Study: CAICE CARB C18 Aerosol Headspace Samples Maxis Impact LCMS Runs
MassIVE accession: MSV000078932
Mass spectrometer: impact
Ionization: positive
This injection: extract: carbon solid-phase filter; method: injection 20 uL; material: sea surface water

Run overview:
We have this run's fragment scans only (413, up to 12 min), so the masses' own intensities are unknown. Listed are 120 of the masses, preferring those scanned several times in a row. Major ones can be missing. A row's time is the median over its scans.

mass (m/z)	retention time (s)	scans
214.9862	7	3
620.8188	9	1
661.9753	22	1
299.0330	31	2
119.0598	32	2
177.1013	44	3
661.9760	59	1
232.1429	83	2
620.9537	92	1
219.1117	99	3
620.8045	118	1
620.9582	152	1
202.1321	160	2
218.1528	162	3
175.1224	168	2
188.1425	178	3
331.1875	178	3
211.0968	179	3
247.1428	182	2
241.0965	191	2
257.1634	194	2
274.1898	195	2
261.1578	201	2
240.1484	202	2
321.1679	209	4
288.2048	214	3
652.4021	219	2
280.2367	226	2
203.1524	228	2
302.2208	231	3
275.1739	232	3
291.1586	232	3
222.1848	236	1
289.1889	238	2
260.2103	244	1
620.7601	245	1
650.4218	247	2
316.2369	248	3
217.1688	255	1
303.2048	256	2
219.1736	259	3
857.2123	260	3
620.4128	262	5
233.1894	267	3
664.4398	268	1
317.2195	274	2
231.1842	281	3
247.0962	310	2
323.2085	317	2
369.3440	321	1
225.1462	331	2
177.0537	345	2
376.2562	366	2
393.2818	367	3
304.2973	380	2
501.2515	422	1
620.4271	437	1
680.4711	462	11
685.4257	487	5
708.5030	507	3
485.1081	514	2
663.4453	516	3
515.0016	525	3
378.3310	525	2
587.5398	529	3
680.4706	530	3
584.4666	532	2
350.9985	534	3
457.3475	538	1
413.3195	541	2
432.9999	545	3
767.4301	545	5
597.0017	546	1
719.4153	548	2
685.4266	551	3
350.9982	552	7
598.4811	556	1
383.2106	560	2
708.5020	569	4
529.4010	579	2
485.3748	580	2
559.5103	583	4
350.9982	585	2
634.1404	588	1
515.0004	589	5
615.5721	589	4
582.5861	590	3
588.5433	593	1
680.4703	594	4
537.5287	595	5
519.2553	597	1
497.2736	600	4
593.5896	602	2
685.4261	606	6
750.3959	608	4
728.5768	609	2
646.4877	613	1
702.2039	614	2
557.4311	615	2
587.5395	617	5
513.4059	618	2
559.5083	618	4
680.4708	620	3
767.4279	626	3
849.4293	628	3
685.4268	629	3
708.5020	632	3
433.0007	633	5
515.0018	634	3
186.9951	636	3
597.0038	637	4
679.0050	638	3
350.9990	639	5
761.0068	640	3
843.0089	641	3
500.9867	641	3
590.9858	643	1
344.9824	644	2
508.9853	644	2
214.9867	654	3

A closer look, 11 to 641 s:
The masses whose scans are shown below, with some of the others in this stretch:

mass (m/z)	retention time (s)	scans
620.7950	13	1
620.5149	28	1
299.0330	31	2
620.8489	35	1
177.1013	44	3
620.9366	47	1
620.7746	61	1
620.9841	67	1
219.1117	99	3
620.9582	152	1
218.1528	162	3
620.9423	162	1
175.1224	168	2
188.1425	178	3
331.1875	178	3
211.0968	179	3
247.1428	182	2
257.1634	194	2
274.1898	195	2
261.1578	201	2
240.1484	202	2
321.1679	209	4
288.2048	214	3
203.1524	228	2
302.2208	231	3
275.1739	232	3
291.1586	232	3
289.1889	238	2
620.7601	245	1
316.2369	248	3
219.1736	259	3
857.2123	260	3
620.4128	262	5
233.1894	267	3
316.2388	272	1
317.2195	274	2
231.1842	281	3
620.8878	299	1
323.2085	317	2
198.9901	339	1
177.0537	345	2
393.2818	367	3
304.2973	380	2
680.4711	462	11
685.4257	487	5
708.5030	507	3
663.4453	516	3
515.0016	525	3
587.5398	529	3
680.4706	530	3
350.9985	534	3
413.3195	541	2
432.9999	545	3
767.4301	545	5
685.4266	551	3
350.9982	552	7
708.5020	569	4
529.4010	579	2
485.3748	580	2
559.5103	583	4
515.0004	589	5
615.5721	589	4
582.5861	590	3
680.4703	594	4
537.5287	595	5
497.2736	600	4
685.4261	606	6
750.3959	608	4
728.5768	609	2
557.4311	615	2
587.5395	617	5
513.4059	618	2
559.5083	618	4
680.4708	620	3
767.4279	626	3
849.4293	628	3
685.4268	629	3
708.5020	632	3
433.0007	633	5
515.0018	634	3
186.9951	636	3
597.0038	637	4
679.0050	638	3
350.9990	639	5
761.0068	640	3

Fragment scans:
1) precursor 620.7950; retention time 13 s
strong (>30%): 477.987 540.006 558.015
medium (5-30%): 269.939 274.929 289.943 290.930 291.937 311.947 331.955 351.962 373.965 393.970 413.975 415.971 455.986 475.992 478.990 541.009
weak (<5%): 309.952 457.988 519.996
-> Likely inorganic or metal-containing ion.

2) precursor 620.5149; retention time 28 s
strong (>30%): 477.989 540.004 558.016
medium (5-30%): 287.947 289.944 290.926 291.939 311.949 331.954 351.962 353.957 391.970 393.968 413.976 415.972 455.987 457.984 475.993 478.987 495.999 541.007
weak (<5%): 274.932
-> Tentative composition C38H70NO5+. Much of the strong signal is not assigned to this ion.

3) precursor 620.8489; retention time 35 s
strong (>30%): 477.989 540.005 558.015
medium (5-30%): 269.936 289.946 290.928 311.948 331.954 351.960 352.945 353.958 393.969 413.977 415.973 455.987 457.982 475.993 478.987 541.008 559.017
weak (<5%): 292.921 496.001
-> Likely inorganic or metal-containing ion.

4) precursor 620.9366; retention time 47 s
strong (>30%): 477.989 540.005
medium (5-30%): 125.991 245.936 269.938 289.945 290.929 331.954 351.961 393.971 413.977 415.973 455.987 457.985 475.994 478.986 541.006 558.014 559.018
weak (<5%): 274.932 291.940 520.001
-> Likely inorganic or metal-containing ion.

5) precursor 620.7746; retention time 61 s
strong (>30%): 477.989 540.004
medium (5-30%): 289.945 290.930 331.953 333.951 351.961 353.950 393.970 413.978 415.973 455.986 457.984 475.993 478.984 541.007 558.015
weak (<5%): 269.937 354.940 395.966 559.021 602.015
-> Likely inorganic or metal-containing ion.

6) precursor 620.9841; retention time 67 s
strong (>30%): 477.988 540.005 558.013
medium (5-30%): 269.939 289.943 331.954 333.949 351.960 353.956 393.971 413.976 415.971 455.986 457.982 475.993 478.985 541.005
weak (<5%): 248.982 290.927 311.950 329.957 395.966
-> Likely inorganic or metal-containing ion.

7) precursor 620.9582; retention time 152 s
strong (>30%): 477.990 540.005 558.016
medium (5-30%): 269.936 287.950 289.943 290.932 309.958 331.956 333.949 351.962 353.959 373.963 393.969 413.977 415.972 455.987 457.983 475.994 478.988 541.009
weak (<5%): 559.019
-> Likely inorganic or metal-containing ion.

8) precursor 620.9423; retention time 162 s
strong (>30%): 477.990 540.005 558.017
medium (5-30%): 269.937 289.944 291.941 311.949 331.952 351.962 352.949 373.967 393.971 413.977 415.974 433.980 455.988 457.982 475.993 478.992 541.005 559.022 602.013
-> Likely inorganic or metal-containing ion.

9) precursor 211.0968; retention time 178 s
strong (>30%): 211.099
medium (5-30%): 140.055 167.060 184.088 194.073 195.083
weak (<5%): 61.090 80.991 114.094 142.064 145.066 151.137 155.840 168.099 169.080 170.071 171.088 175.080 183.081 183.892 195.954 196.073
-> Likely formula C12H10N4 ([M+H]+, ion C12H11N4+).
Peaks: 211.099 C12H11N4+ (precursor) | 194.073 C12H8N3+ | 184.088 C11H10N3+ | 170.071 C10H8N3+ | 167.060 C11H7N2+ | 142.064 C10H8N+
Ranked candidates for C12H10N4 [M+H]+: 2,3-Phenazinediamine, Nc1cc2nc3ccccc3nc2cc1N (0.43) | phenazine-2,7-diamine, Nc1ccc2nc3cc(N)ccc3nc2c1 (0.07) | other (0.50)

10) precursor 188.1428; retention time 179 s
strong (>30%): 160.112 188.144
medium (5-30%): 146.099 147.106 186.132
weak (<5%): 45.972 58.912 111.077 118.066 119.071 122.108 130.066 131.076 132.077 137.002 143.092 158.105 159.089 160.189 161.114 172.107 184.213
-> Likely formula C13H17N ([M+H]+, ion C13H18N+).
Peaks: 188.144 C13H18N+ (precursor) | 160.112 C11H14N+ | 130.066 C9H8N+ | 118.066 C8H8N+
Ranked candidates for C13H17N [M+H]+: 1,2,3,4,5,6,7,8-octahydroacridine, c1c2c(nc3c1CCCC3)CCCC2 (0.10) | 2-azatricyclo[7.5.0.03,7]tetradeca-1,3(7),8-triene, c1c2c(nc3c1CCC3)CCCCC2 (0.05) | C1=CCCc2cccnc2CCCC1 (in silico) (0.04) | other (0.81)

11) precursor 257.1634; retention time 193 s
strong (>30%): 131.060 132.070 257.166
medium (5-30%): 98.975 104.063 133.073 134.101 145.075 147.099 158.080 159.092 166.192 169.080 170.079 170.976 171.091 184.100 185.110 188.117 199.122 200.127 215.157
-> Tentative composition C16H21N2O+. This scan alone may not settle the call.
Peaks: 257.166 C16H21N2O+ (precursor) | 199.122 C13H15N2+ | 171.091 C11H11N2+ | 159.092 C10H11N2+ | 145.075 C9H9N2+ | 131.060 C8H7N2+

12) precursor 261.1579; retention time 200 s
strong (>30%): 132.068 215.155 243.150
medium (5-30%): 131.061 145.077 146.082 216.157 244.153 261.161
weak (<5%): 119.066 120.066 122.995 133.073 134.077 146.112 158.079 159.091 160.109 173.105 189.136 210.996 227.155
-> Likely formula C15H20N2O2 ([M+H]+, ion C15H21N2O2+).
Peaks: 261.161 C15H21N2O2+ (precursor) | 243.150 C15H19N2O+ | 215.155 C14H19N2+ | 173.105 C11H13N2+ | 159.091 C10H11N2+ | 145.077 C9H9N2+ | 131.061 C8H7N2+
Ranked candidates for C15H20N2O2 [M+H]+: O=C(O)CCCCCCCc1nc2ccccc2[nH]1 (in silico) (0.21) | other (0.79)

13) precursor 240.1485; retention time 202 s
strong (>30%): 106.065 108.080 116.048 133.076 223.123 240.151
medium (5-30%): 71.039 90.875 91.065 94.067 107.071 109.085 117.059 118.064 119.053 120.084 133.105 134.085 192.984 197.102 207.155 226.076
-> Formula C15H17N3, ion [M+H]+. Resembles Ditolylguanidine (Cc1ccccc1N=C(N)Nc1ccccc1C) but not peak for peak; possibly an isomer.
Peaks: 240.151 C15H18N3+ (precursor) | 223.123 C15H15N2+ | 133.076 C8H9N2+ | 118.064 C8H8N+ | 116.048 C8H6N+ | 108.080 C7H10N+ | 106.065 C7H8N+

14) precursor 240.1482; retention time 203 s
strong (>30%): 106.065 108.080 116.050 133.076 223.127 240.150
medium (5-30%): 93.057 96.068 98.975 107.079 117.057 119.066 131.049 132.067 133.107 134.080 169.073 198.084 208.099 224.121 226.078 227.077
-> C15H17N3, seen as [M+H]+; assigned to Ditolylguanidine, Cc1ccccc1N=C(N)Nc1ccccc1C.
Peaks: 240.150 C15H18N3+ (precursor) | 133.076 C8H9N2+ from *C(N)=Nc1ccccc1C | 116.050 C8H6N+ | 108.080 C7H10N+ from *Nc1ccccc1C | 106.065 C7H8N+ from *Nc1ccccc1C
Ranked candidates for C15H17N3 [M+H]+: Ditolylguanidine, Cc1ccccc1N=C(N)Nc1ccccc1C (0.95) | other (0.05)

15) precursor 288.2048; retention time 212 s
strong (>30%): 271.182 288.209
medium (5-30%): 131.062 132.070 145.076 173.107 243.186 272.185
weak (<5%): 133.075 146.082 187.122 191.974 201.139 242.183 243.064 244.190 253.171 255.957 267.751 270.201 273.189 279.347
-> Likely formula C17H25N3O ([M+H]+, ion C17H26N3O+).
Peaks: 288.209 C17H26N3O+ (precursor) | 271.182 C17H23N2O+ | 243.186 C16H23N2+ | 173.107 C11H13N2+ | 145.076 C9H9N2+ | 131.062 C8H7N2+

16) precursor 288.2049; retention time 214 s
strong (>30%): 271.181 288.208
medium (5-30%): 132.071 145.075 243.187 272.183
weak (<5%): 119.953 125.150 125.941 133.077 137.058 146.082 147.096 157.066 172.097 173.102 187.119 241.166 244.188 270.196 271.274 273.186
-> Likely formula C17H25N3O ([M+H]+, ion C17H26N3O+).
Peaks: 288.208 C17H26N3O+ (precursor) | 271.181 C17H23N2O+ | 270.196 C17H24N3+ | 243.187 C16H23N2+ | 145.075 C9H9N2+
Ranked candidates for C17H25N3O [M+H]+: NC(=O)CCCCCCCCCc1nc2ccccc2[nH]1 (in silico) (0.14) | other (0.86)

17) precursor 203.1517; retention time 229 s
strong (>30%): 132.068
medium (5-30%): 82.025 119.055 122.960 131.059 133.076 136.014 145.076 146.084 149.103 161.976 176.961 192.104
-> Likely formula C13H18N2 ([M+H]+, ion C13H19N2+).
Peaks: 145.076 C9H9N2+ | 133.076 C8H9N2+ | 131.059 C8H7N2+
Ranked candidates for C13H18N2 [M+H]+: 2-hexyl-1H-benzimidazole, CCCCCCc1nc2ccccc2[nH]1 (0.46) | other (0.54)

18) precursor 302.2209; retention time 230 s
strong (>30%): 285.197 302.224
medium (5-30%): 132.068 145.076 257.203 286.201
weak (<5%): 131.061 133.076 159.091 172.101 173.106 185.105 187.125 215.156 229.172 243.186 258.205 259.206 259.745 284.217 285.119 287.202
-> Likely formula C18H27N3O ([M+H]+, ion C18H28N3O+).
Peaks: 302.224 C18H28N3O+ (precursor) | 285.197 C18H25N2O+ | 257.203 C17H25N2+ | 145.076 C9H9N2+ | 131.061 C8H7N2+
Ranked candidates for C18H27N3O [M+H]+: NC(=O)CCCCCCCCCCc1nc2ccccc2[nH]1 (in silico) (0.21) | other (0.79)

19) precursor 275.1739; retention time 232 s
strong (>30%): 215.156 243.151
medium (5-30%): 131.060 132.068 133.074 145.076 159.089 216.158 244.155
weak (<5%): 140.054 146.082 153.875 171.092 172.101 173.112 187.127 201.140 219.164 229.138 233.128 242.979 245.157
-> Likely formula C16H22N2O2 ([M+H]+, ion C16H23N2O2+).
Peaks: 243.151 C15H19N2O+ | 215.156 C14H19N2+ | 145.076 C9H9N2+ | 131.060 C8H7N2+
Ranked candidates for C16H22N2O2 [M+H]+: COC(=O)CCCCCCCc1nc2ccccc2[nH]1 (in silico) (0.22) | other (0.78)

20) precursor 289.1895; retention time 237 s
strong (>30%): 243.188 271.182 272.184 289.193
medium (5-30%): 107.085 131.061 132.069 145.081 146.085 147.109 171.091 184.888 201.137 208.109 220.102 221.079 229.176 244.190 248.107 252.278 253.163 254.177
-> Likely formula C17H24N2O2 ([M+H]+, ion C17H25N2O2+).
Peaks: 289.193 C17H25N2O2+ (precursor) | 271.182 C17H23N2O+ | 243.188 C16H23N2+ | 201.137 C13H17N2+ | 171.091 C11H11N2+ | 131.061 C8H7N2+ | 107.085 C8H11+
Ranked candidates for C17H24N2O2 [M+H]+: O=C(O)CCCCCCCCCc1nc2ccccc2[nH]1 (in silico) (0.19) | other (0.81)

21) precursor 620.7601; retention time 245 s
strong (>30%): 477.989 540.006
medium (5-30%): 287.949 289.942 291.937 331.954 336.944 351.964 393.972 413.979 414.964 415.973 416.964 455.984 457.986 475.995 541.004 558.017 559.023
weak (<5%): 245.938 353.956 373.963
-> Likely inorganic or metal-containing ion.

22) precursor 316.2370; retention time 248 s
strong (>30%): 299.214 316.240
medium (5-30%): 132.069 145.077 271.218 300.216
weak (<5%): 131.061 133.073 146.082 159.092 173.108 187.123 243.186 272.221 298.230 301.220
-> Likely formula C19H29N3O ([M+H]+, ion C19H30N3O+).
Peaks: 316.240 C19H30N3O+ (precursor) | 299.214 C19H27N2O+ | 271.218 C18H27N2+ | 145.077 C9H9N2+
Ranked candidates for C19H29N3O [M+H]+: NC(=O)CCCCCCCCCCCc1nc2ccccc2[nH]1 (in silico) (0.21) | other (0.79)

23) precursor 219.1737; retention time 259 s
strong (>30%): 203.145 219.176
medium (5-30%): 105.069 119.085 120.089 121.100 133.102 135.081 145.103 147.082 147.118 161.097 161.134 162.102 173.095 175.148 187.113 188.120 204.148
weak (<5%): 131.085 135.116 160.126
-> The ion is C15H23O+. Likely class: Benzene and substituted derivatives.
Peaks: 219.176 C15H23O+ (precursor) | 203.145 C14H19O+ | 175.148 C13H19+ | 161.134 C12H17+ | 161.097 C11H13O+ | 147.118 C11H15+ | 147.082 C10H11O+ | 145.103 C11H13+ | 135.116 C10H15+ | 135.081 C9H11O+ | 133.102 C10H13+ | 131.085 C10H11+ | 121.100 C9H13+ | 119.085 C9H11+ | 105.069 C8H9+

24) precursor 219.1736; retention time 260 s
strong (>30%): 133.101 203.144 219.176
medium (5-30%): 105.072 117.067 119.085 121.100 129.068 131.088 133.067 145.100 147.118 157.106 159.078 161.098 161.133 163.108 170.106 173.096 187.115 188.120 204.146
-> The ion is C15H23O+.
Peaks: 219.176 C15H23O+ (precursor) | 203.144 C14H19O+ | 161.133 C12H17+ | 161.098 C11H13O+ | 147.118 C11H15+ | 145.100 C11H13+ | 133.101 C10H13+ | 133.067 C9H9O+ | 121.100 C9H13+ | 119.085 C9H11+

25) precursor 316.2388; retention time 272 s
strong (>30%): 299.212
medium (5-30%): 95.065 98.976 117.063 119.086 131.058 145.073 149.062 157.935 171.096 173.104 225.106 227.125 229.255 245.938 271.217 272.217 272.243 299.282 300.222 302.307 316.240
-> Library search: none. Candidate ion formulas, none certain: C19H30N3O+ 0.27. Precursor loses NH3 to 299.212, CH3NO to 271.217.

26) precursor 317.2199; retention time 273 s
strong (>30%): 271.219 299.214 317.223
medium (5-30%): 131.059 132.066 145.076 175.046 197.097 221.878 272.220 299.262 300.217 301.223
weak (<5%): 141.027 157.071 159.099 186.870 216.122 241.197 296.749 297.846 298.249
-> Likely formula C19H28N2O2 ([M+H]+, ion C19H29N2O2+).
Peaks: 317.223 C19H29N2O2+ (precursor) | 299.214 C19H27N2O+ | 271.219 C18H27N2+ | 241.197 C18H25+ | 145.076 C9H9N2+ | 131.059 C8H7N2+
Ranked candidates for C19H28N2O2 [M+H]+: O=C(O)CCCCCCCCCCCc1nc2ccccc2[nH]1 (in silico) (0.22) | other (0.78)

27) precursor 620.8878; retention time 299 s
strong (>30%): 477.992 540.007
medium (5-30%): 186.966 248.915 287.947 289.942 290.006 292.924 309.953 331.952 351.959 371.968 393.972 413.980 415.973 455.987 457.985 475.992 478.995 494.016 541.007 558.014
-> Likely inorganic or metal-containing ion.

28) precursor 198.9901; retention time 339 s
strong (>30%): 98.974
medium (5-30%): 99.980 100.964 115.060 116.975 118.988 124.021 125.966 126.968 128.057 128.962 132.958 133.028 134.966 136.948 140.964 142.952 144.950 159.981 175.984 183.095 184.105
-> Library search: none. Candidate ion formulas, none certain: C7H4ClN2O3+ 0.52. Top candidate: [M+H]+ of C7H3ClN2O3. Under C7H4ClN2O3+: fragment formulas: 159.981 C5H3ClNO3+, 126.968 C4ClN2O+, 116.975 C4H2ClO2+, 98.974 C3ClN2+.

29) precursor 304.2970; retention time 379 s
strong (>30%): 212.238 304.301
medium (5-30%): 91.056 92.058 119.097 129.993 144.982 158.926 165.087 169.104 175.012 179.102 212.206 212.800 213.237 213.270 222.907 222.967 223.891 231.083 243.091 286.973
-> The ion is C21H38N+. Likely class: Benzene and substituted derivatives.
Peaks: 304.301 C21H38N+ (precursor) | 212.238 C14H30N+ | 91.056 C7H7+

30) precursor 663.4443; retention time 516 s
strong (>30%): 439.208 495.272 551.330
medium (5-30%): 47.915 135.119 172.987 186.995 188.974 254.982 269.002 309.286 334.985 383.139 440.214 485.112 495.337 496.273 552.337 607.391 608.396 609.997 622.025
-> Tentative composition C42H64O4P+. This scan alone may not settle the call.
Peaks: 607.391 C38H56O4P+ | 551.330 C34H48O4P+ | 439.208 C26H32O4P+ | 383.139 C22H24O4P+ | 135.119 C10H15+
Ranked candidates for C42H63O4P [M+H]+: Tris(2,4-di-tert-butylphenyl)phosphate, CC(C)(C)c1ccc(OP(=O)(Oc2ccc(C(C)(C)C)cc2C(C)(C)C)Oc2ccc(C(C)(C)C)cc2C(C)(C)C)c(C(C)(C)C)c1 (0.24) | tris(2,6-ditert-butylphenyl) phosphate, CC(C)(C)c1cccc(C(C)(C)C)c1OP(=O)(Oc1c(C(C)(C)C)cccc1C(C)(C)C)Oc1c(C(C)(C)C)cccc1C(C)(C)C (0.03) | other (0.73)

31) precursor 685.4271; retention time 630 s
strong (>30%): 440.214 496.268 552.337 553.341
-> [M+Na]+ of C42H63O4P; a weak lead is Tris(2,4-di-tert-butylphenyl)phosphate, CC(C)(C)c1ccc(OP(=O)(Oc2ccc(C(C)(C)C)cc2C(C)(C)C)Oc2ccc(C(C)(C)C)cc2C(C)(C)C)c(C(C)(C)C)c1 or something close to it. This ion alone may not settle the call.

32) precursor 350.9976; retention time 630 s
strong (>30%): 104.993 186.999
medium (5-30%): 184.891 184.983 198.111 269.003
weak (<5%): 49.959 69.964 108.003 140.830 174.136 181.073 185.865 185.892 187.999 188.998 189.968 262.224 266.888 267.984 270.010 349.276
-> Probably not a sample metabolite as such: salt cluster ion, C8H12O8Na5+. This scan alone may not settle the call.

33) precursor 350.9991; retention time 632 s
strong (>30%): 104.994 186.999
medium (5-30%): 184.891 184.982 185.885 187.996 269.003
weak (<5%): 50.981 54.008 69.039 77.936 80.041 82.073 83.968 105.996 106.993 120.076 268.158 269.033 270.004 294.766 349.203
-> Probably not a sample metabolite as such: salt cluster ion, C8H12O8Na5+. This scan alone may not settle the call.

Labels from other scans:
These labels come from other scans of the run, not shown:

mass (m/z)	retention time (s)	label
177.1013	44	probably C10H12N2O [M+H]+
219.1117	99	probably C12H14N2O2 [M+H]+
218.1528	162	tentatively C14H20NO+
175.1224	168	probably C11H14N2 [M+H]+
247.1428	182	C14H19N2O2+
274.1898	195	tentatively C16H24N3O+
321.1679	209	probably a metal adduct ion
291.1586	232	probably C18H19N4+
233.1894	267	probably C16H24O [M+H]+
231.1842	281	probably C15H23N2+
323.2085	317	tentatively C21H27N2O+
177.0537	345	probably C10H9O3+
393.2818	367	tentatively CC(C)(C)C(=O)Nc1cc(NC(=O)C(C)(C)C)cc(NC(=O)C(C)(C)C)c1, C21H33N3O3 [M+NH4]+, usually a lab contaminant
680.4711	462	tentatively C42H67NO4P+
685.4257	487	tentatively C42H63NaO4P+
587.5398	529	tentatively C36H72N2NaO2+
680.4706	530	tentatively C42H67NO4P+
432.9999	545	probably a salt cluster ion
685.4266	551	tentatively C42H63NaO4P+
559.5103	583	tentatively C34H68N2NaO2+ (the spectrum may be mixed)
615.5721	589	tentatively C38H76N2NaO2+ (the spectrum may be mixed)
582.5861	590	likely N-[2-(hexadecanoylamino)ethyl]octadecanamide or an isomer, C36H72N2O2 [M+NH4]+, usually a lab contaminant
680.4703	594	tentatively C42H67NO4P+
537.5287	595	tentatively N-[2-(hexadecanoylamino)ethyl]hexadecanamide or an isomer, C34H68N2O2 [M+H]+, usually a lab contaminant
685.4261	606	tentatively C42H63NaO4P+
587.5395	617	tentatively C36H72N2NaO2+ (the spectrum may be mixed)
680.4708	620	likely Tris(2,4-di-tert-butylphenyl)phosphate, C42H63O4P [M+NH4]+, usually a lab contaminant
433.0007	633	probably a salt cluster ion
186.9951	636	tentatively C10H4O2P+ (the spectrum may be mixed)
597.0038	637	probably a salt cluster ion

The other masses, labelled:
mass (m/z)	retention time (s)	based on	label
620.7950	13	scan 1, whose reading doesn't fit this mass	no label
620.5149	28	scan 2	tentatively C38H70NO5+ (the spectrum may be mixed)
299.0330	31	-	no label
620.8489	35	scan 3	probably an inorganic or metal-containing ion
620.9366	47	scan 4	probably an inorganic or metal-containing ion
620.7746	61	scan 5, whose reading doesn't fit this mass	no label
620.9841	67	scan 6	probably an inorganic or metal-containing ion
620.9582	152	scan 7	probably an inorganic or metal-containing ion
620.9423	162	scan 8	probably an inorganic or metal-containing ion
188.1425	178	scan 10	probably C13H17N [M+H]+
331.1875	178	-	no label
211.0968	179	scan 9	probably C12H10N4 [M+H]+
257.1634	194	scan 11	tentatively C16H21N2O+
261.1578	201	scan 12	probably C15H20N2O2 [M+H]+
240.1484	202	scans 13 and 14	Ditolylguanidine, C15H17N3 [M+H]+, usually a lab contaminant
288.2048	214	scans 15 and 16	probably C17H25N3O [M+H]+
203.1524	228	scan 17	probably C13H18N2 [M+H]+
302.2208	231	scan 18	probably C18H27N3O [M+H]+
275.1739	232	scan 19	probably C16H22N2O2 [M+H]+
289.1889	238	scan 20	probably C17H24N2O2 [M+H]+
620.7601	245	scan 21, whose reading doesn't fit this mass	no label
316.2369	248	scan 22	probably C19H29N3O [M+H]+
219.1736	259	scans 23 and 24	C15H23O+
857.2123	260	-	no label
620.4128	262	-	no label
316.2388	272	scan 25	no label
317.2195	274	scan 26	probably C19H28N2O2 [M+H]+
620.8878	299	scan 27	probably an inorganic or metal-containing ion
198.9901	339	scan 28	no label
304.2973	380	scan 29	C21H38N+
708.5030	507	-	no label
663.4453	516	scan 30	tentatively C42H64O4P+
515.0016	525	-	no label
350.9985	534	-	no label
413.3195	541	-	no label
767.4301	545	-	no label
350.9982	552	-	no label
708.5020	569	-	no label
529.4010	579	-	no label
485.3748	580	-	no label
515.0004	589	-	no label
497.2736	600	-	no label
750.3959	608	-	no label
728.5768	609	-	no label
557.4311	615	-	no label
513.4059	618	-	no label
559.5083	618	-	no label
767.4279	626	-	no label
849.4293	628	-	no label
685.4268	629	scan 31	tentatively Tris(2,4-di-tert-butylphenyl)phosphate or an isomer, C42H63O4P [M+Na]+, usually a lab contaminant
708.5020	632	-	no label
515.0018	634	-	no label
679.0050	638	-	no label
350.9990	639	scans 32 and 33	probably a salt cluster ion
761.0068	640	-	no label